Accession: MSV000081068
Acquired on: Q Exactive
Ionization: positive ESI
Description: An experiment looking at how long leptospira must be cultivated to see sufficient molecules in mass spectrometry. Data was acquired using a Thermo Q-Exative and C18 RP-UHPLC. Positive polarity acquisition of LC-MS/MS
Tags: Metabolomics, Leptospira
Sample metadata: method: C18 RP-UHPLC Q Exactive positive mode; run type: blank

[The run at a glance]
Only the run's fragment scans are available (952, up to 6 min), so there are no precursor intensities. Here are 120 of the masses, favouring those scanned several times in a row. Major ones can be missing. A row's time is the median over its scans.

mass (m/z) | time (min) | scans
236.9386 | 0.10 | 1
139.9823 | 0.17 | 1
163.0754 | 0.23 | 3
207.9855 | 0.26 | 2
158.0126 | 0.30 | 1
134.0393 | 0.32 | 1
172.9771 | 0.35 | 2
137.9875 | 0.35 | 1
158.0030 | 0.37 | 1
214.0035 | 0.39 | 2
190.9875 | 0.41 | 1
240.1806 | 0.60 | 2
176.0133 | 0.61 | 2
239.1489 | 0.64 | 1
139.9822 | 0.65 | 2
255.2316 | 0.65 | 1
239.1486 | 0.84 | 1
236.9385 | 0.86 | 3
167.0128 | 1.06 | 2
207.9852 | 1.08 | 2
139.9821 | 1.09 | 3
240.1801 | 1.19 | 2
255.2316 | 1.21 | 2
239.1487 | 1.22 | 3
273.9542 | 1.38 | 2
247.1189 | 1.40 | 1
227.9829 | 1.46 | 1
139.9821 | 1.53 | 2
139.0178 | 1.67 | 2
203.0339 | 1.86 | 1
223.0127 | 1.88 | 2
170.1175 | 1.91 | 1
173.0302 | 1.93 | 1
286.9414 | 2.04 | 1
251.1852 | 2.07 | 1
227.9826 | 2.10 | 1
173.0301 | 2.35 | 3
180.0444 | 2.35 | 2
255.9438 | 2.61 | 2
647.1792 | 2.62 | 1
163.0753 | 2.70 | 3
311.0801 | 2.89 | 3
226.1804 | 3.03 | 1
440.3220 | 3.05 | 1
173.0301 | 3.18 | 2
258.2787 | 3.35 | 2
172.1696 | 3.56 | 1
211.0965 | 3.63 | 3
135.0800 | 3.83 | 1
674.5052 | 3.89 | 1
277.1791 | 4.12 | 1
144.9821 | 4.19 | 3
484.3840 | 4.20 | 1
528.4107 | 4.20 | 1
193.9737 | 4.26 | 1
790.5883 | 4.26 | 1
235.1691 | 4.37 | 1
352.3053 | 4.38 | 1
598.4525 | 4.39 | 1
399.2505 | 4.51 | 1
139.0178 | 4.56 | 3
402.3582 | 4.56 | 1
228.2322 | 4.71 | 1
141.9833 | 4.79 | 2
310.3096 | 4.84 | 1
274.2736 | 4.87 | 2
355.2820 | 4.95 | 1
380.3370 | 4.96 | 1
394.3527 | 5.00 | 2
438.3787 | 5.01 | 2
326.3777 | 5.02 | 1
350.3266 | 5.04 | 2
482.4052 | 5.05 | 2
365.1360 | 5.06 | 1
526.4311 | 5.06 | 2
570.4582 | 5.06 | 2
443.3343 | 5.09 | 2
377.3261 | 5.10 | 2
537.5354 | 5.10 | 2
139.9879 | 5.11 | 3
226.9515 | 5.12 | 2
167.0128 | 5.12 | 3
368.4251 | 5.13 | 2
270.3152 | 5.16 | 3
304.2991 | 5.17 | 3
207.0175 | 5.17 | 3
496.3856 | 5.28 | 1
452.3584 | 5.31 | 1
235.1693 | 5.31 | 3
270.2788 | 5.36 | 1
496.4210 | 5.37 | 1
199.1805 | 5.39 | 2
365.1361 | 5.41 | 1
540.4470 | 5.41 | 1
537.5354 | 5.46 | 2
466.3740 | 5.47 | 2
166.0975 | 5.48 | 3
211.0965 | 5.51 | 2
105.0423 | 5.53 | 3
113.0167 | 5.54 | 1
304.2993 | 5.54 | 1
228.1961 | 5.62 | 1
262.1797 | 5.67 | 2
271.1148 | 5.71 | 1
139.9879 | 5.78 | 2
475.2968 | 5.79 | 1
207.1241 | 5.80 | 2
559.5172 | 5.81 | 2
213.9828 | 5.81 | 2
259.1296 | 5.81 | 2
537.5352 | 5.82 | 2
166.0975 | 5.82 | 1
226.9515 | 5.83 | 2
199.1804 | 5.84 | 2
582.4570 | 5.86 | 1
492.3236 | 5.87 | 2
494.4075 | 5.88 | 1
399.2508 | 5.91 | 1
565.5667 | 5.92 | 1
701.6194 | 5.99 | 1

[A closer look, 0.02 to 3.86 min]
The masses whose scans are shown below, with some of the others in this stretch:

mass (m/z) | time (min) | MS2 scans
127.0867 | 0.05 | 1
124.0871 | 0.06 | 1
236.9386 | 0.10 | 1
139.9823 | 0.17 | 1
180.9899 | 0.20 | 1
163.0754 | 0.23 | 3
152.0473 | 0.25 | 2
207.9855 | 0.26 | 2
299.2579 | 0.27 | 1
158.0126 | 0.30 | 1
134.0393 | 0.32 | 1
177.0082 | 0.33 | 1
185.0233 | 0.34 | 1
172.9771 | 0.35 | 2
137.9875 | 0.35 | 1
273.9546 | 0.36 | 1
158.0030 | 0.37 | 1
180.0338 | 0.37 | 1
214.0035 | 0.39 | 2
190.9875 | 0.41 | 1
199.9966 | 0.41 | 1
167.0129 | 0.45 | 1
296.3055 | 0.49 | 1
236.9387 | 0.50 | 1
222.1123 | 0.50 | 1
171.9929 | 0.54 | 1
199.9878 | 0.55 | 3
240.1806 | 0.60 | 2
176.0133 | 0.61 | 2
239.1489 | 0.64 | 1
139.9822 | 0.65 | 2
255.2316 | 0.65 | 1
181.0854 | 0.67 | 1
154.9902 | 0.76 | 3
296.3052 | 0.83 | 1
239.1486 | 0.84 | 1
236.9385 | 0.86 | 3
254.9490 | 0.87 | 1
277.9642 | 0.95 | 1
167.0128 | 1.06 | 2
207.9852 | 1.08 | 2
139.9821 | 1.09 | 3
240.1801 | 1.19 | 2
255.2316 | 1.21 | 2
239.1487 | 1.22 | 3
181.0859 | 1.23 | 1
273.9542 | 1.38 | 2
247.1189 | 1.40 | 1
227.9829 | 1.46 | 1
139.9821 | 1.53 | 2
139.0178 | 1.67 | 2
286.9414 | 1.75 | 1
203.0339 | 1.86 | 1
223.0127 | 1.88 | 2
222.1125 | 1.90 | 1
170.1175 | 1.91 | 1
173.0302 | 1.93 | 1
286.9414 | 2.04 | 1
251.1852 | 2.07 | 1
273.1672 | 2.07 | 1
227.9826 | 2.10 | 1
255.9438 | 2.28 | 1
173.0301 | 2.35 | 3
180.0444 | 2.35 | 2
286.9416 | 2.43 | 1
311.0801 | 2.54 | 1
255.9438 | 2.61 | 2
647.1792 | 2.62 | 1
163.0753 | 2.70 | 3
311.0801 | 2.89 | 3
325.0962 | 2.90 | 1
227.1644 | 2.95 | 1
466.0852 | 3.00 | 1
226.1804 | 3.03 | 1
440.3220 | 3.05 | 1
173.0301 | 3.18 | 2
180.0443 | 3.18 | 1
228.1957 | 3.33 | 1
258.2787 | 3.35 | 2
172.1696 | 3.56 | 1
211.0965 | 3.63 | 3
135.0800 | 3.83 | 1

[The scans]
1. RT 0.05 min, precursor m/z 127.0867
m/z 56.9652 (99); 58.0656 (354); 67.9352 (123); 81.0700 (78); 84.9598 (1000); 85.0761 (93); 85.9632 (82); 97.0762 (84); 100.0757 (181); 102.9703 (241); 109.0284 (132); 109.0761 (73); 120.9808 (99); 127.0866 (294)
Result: C6H11N2O+; most likely C6H10N2O as [M+H]+. No structure assigned.

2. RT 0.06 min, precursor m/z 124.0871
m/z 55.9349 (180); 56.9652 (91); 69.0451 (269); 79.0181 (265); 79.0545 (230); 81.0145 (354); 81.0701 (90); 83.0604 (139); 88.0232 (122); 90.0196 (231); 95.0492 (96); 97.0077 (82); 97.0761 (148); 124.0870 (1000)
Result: Tentative composition C6H10N3+.

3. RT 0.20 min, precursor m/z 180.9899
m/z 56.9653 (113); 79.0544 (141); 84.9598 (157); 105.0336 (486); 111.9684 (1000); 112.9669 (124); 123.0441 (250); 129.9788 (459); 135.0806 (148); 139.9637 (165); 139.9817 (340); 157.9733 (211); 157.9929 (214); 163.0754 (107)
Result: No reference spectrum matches. Formula: undetermined.

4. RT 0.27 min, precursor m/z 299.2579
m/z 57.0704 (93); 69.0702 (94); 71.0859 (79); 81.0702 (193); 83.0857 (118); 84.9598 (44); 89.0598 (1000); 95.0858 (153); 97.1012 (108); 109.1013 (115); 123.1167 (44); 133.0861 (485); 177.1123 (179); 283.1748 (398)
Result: C18H35O3+; most likely C18H34O3 as [M+H]+. No structure assigned. Confidence 0.84.
Assigned peaks:
  57.0704 = C4H9+
  69.0702 = C5H9+
  71.0859 = C5H11+
  81.0702 = C6H9+
  83.0857 = C6H11+
  95.0858 = C7H11+
  97.1012 = C7H13+
  109.1013 = C8H13+
  123.1167 = C9H15+

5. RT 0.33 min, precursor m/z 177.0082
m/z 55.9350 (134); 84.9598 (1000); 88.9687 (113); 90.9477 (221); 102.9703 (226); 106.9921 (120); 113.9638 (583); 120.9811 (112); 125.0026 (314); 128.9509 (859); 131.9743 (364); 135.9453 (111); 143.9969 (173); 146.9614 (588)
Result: Reads as inorganic or metal-containing ion. Confidence 0.80.

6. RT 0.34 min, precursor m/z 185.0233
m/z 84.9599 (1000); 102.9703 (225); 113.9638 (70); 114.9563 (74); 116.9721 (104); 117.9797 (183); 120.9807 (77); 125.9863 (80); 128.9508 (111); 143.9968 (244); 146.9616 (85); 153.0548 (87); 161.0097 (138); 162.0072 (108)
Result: Reads as inorganic or metal-containing ion. Confidence 0.80.

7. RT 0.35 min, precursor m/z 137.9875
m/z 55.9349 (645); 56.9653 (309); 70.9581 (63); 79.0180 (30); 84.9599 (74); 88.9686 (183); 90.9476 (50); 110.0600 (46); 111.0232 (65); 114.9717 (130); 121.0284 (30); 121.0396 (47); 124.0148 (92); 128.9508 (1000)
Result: Reads as inorganic or metal-containing ion. Confidence 0.80.

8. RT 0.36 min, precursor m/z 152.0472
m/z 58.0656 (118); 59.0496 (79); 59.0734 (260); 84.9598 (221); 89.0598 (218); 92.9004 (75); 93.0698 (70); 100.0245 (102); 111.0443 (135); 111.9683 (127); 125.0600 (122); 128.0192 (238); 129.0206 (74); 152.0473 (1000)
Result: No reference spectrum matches. Formula: undetermined.

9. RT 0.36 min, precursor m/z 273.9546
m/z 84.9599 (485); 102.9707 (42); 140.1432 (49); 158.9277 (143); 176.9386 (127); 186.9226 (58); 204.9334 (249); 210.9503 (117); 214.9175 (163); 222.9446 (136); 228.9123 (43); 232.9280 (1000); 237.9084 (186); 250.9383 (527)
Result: Reads as inorganic or metal-containing ion. Confidence 0.80.

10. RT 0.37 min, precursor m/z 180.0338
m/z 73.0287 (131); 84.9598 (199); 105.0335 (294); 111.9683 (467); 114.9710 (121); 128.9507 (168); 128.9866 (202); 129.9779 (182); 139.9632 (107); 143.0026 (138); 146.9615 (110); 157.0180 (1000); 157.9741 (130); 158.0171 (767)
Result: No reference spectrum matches. Formula: undetermined.

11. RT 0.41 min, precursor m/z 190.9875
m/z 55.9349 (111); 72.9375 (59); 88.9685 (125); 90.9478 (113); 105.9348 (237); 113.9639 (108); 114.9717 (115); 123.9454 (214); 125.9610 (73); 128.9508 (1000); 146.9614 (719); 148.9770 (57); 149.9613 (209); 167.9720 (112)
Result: Reads as inorganic or metal-containing ion. Confidence 0.80.

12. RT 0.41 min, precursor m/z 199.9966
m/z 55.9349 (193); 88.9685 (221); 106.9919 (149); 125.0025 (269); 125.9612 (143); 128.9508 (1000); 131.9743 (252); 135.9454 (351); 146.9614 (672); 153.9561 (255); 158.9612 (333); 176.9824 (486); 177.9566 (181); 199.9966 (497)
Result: Reads as inorganic or metal-containing ion. Confidence 0.80.

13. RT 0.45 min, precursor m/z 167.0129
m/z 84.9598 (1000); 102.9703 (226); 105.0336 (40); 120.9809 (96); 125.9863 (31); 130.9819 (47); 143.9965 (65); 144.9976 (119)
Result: Reads as inorganic or metal-containing ion. Confidence 0.80.

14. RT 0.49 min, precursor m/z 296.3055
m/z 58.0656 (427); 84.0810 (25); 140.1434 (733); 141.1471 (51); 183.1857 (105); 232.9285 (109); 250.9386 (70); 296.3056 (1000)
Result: Tentative composition C18H38N3+. Confidence 0.68.
Assigned peaks:
  58.0656 = C3H8N+
  140.1434 = C9H18N+
  183.1857 = C11H23N2+
  296.3056 = C18H38N3+ precursor

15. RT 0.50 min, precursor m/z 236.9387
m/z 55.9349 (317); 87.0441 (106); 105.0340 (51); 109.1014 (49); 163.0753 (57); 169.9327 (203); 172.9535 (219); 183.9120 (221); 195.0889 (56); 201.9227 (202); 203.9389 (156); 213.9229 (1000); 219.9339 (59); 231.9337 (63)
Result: Reads as inorganic or metal-containing ion. Confidence 0.80.

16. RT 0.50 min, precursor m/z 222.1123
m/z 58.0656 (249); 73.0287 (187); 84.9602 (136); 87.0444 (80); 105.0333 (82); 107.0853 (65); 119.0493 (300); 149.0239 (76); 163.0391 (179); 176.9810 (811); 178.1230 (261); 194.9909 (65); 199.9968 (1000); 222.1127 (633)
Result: Tentative composition C12H16NO3+. This scan alone may not settle the call. Much of the strong signal is not assigned to this ion.

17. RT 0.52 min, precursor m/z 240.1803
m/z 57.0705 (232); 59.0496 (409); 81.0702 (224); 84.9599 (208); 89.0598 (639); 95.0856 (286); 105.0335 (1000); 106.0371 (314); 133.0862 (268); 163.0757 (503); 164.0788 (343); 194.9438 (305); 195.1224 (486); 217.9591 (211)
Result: Tentative composition C10H26NO5+.

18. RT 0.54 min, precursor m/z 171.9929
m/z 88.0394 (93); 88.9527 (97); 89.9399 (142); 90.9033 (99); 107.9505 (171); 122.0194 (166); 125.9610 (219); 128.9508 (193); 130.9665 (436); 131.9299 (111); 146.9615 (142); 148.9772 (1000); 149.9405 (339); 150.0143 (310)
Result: Reads as inorganic or metal-containing ion. Confidence 0.80.

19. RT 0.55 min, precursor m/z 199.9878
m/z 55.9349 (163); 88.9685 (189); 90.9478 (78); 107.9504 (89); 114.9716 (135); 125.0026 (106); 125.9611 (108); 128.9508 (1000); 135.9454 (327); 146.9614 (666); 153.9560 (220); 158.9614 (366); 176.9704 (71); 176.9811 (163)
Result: Reads as inorganic or metal-containing ion. Confidence 0.80.

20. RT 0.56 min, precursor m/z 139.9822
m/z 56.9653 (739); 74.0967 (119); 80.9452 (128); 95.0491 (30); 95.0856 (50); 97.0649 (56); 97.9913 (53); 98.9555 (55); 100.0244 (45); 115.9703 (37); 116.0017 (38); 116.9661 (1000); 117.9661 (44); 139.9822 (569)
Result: Reads as inorganic or metal-containing ion. Confidence 0.80.

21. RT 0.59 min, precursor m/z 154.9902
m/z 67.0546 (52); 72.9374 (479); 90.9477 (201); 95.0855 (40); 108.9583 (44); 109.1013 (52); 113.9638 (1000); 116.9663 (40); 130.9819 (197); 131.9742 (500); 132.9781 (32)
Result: Reads as inorganic or metal-containing ion. Confidence 0.80.

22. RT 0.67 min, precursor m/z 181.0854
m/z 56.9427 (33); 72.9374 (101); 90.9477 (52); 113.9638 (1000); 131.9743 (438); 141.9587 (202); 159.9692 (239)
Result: Reads as inorganic or metal-containing ion. Confidence 0.80.

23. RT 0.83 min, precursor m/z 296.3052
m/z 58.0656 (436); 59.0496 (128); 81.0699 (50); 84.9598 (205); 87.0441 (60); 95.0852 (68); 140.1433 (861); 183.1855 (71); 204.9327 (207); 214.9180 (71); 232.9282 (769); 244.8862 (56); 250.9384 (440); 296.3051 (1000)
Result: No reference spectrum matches. Formula: undetermined.

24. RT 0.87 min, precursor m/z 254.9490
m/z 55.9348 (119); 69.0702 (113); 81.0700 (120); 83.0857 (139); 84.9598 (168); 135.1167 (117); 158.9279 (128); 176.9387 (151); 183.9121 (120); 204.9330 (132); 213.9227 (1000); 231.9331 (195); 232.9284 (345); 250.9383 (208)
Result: Reads as inorganic or metal-containing ion. Confidence 0.80.

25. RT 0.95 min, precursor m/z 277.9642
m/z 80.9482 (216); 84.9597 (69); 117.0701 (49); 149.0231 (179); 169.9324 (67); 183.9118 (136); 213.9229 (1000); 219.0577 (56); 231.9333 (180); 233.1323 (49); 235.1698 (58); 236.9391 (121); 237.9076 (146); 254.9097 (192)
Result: Reads as inorganic or metal-containing ion. Confidence 0.80.

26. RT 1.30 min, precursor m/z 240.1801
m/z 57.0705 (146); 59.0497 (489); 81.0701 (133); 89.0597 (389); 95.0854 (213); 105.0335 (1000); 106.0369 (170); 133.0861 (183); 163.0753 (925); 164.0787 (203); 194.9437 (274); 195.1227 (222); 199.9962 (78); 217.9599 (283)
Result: Tentative composition C10H26NO5+.

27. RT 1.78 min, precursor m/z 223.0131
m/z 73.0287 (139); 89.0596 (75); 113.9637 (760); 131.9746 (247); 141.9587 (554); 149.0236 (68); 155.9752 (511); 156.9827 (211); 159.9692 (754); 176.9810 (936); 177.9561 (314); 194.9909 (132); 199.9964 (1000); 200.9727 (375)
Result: Reads as inorganic or metal-containing ion. Confidence 0.80.

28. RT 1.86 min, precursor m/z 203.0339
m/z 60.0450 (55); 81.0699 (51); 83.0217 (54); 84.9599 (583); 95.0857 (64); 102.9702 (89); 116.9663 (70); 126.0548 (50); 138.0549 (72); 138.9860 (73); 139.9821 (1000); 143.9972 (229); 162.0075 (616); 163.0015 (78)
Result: Likely calcium adduct ion: CaC5H11N2O4+. Confidence 0.66.

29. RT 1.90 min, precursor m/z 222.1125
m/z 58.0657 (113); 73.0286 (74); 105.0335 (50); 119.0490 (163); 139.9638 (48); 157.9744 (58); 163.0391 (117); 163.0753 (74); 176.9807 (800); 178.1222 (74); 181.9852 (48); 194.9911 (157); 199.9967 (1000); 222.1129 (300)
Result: Tentative composition C12H16NO3+. This spectrum alone may not be enough to confirm it. Much of the strong signal is not assigned to this ion.

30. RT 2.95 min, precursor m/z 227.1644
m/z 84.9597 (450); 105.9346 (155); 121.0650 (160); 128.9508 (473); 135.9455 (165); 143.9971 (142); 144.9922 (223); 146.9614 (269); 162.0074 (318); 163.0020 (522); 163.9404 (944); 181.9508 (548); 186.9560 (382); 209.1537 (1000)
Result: Tentative composition C13H23O3+. Much of the strong signal is not assigned to this ion.

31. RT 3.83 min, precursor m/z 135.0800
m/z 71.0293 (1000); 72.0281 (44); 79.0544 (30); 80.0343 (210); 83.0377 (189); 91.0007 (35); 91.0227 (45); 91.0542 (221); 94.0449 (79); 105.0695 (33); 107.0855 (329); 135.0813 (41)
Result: Ion formula C9H11O+; adduct and structure open. Much of the strong signal is not assigned to this ion.

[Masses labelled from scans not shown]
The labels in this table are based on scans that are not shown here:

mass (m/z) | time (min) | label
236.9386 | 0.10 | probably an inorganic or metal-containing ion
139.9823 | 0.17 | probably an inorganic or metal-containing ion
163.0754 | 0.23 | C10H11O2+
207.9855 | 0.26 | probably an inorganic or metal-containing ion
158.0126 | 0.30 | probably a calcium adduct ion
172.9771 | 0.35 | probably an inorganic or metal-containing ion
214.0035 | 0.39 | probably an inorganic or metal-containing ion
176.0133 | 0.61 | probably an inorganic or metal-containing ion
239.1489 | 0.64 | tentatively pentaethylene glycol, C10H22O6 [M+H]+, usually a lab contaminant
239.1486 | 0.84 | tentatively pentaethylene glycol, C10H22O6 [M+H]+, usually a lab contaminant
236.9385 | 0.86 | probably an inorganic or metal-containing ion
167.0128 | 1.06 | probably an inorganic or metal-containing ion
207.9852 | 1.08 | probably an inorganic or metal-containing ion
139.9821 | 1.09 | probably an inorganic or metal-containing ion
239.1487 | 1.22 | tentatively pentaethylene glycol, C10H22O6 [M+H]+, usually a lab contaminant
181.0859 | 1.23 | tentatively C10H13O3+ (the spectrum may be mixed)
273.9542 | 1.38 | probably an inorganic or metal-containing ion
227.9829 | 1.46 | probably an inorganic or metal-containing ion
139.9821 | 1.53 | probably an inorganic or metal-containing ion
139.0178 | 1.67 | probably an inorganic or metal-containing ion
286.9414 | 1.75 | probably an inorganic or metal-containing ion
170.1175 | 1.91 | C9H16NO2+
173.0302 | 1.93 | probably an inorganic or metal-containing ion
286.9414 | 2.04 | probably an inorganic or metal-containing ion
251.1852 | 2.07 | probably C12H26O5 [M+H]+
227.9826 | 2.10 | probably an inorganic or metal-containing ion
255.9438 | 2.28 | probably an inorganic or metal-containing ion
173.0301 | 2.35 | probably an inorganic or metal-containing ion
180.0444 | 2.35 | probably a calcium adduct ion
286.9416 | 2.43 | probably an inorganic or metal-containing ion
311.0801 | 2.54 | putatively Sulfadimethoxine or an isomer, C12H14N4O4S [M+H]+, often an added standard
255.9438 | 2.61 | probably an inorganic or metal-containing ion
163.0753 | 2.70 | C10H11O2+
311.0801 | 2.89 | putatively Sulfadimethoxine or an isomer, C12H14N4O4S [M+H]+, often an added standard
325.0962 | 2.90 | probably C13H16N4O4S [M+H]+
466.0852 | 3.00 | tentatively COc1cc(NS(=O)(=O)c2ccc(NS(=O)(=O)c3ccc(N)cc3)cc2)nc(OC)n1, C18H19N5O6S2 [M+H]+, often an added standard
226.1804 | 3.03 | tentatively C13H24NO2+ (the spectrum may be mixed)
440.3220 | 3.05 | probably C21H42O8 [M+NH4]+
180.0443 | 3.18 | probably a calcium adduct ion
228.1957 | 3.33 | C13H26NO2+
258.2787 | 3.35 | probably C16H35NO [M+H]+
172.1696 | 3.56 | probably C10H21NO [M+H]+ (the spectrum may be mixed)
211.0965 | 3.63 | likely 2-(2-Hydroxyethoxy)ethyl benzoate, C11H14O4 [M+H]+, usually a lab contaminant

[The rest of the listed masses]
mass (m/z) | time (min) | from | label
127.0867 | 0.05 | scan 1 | probably C6H10N2O [M+H]+
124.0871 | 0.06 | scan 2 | tentatively C6H10N3+
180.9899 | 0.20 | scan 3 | no label
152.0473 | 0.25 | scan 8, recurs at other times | no label (perhaps background, or a peak's tail)
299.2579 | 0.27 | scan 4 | probably C18H34O3 [M+H]+
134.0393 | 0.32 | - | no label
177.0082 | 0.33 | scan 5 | probably an inorganic or metal-containing ion
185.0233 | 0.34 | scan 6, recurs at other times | probably an inorganic or metal-containing ion (perhaps background, or a peak's tail)
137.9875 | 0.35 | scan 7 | probably an inorganic or metal-containing ion
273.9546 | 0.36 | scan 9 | probably an inorganic or metal-containing ion
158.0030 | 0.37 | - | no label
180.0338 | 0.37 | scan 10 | no label
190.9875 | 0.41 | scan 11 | probably an inorganic or metal-containing ion
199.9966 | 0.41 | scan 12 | probably an inorganic or metal-containing ion
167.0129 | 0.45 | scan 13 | probably an inorganic or metal-containing ion
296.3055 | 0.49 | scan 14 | tentatively C18H38N3+
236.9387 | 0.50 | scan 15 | probably an inorganic or metal-containing ion
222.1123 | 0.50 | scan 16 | tentatively C12H16NO3+ (the spectrum may be mixed)
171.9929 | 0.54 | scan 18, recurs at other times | probably an inorganic or metal-containing ion (perhaps background, or a peak's tail)
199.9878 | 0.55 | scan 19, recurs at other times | probably an inorganic or metal-containing ion (perhaps background, or a peak's tail)
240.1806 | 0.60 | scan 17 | tentatively C10H26NO5+
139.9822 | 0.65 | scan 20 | probably an inorganic or metal-containing ion
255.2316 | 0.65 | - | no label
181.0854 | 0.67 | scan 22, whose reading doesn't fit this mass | no label
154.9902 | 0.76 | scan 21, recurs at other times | probably an inorganic or metal-containing ion (perhaps background, or a peak's tail)
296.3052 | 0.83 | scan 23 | no label
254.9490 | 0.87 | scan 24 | probably an inorganic or metal-containing ion
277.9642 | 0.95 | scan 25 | probably an inorganic or metal-containing ion
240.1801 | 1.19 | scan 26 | tentatively C10H26NO5+
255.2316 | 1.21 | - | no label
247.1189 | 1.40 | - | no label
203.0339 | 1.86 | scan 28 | probably a calcium adduct ion
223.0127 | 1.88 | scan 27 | probably an inorganic or metal-containing ion
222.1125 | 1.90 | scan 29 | tentatively C12H16NO3+ (the spectrum may be mixed)
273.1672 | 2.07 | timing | probably [M+Na]+ of the molecule that gives 251.1852 (C12H26O5)
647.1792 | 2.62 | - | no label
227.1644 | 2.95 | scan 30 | tentatively C13H23O3+ (the spectrum may be mixed)
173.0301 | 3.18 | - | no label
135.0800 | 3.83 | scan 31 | probably C9H11O+ (the spectrum may be mixed)

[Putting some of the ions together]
- At 2.07 min, 2 masses probably come from one molecule, C12H26O5: 251.1852 [M+H]+ and 273.1672 [M+Na]+.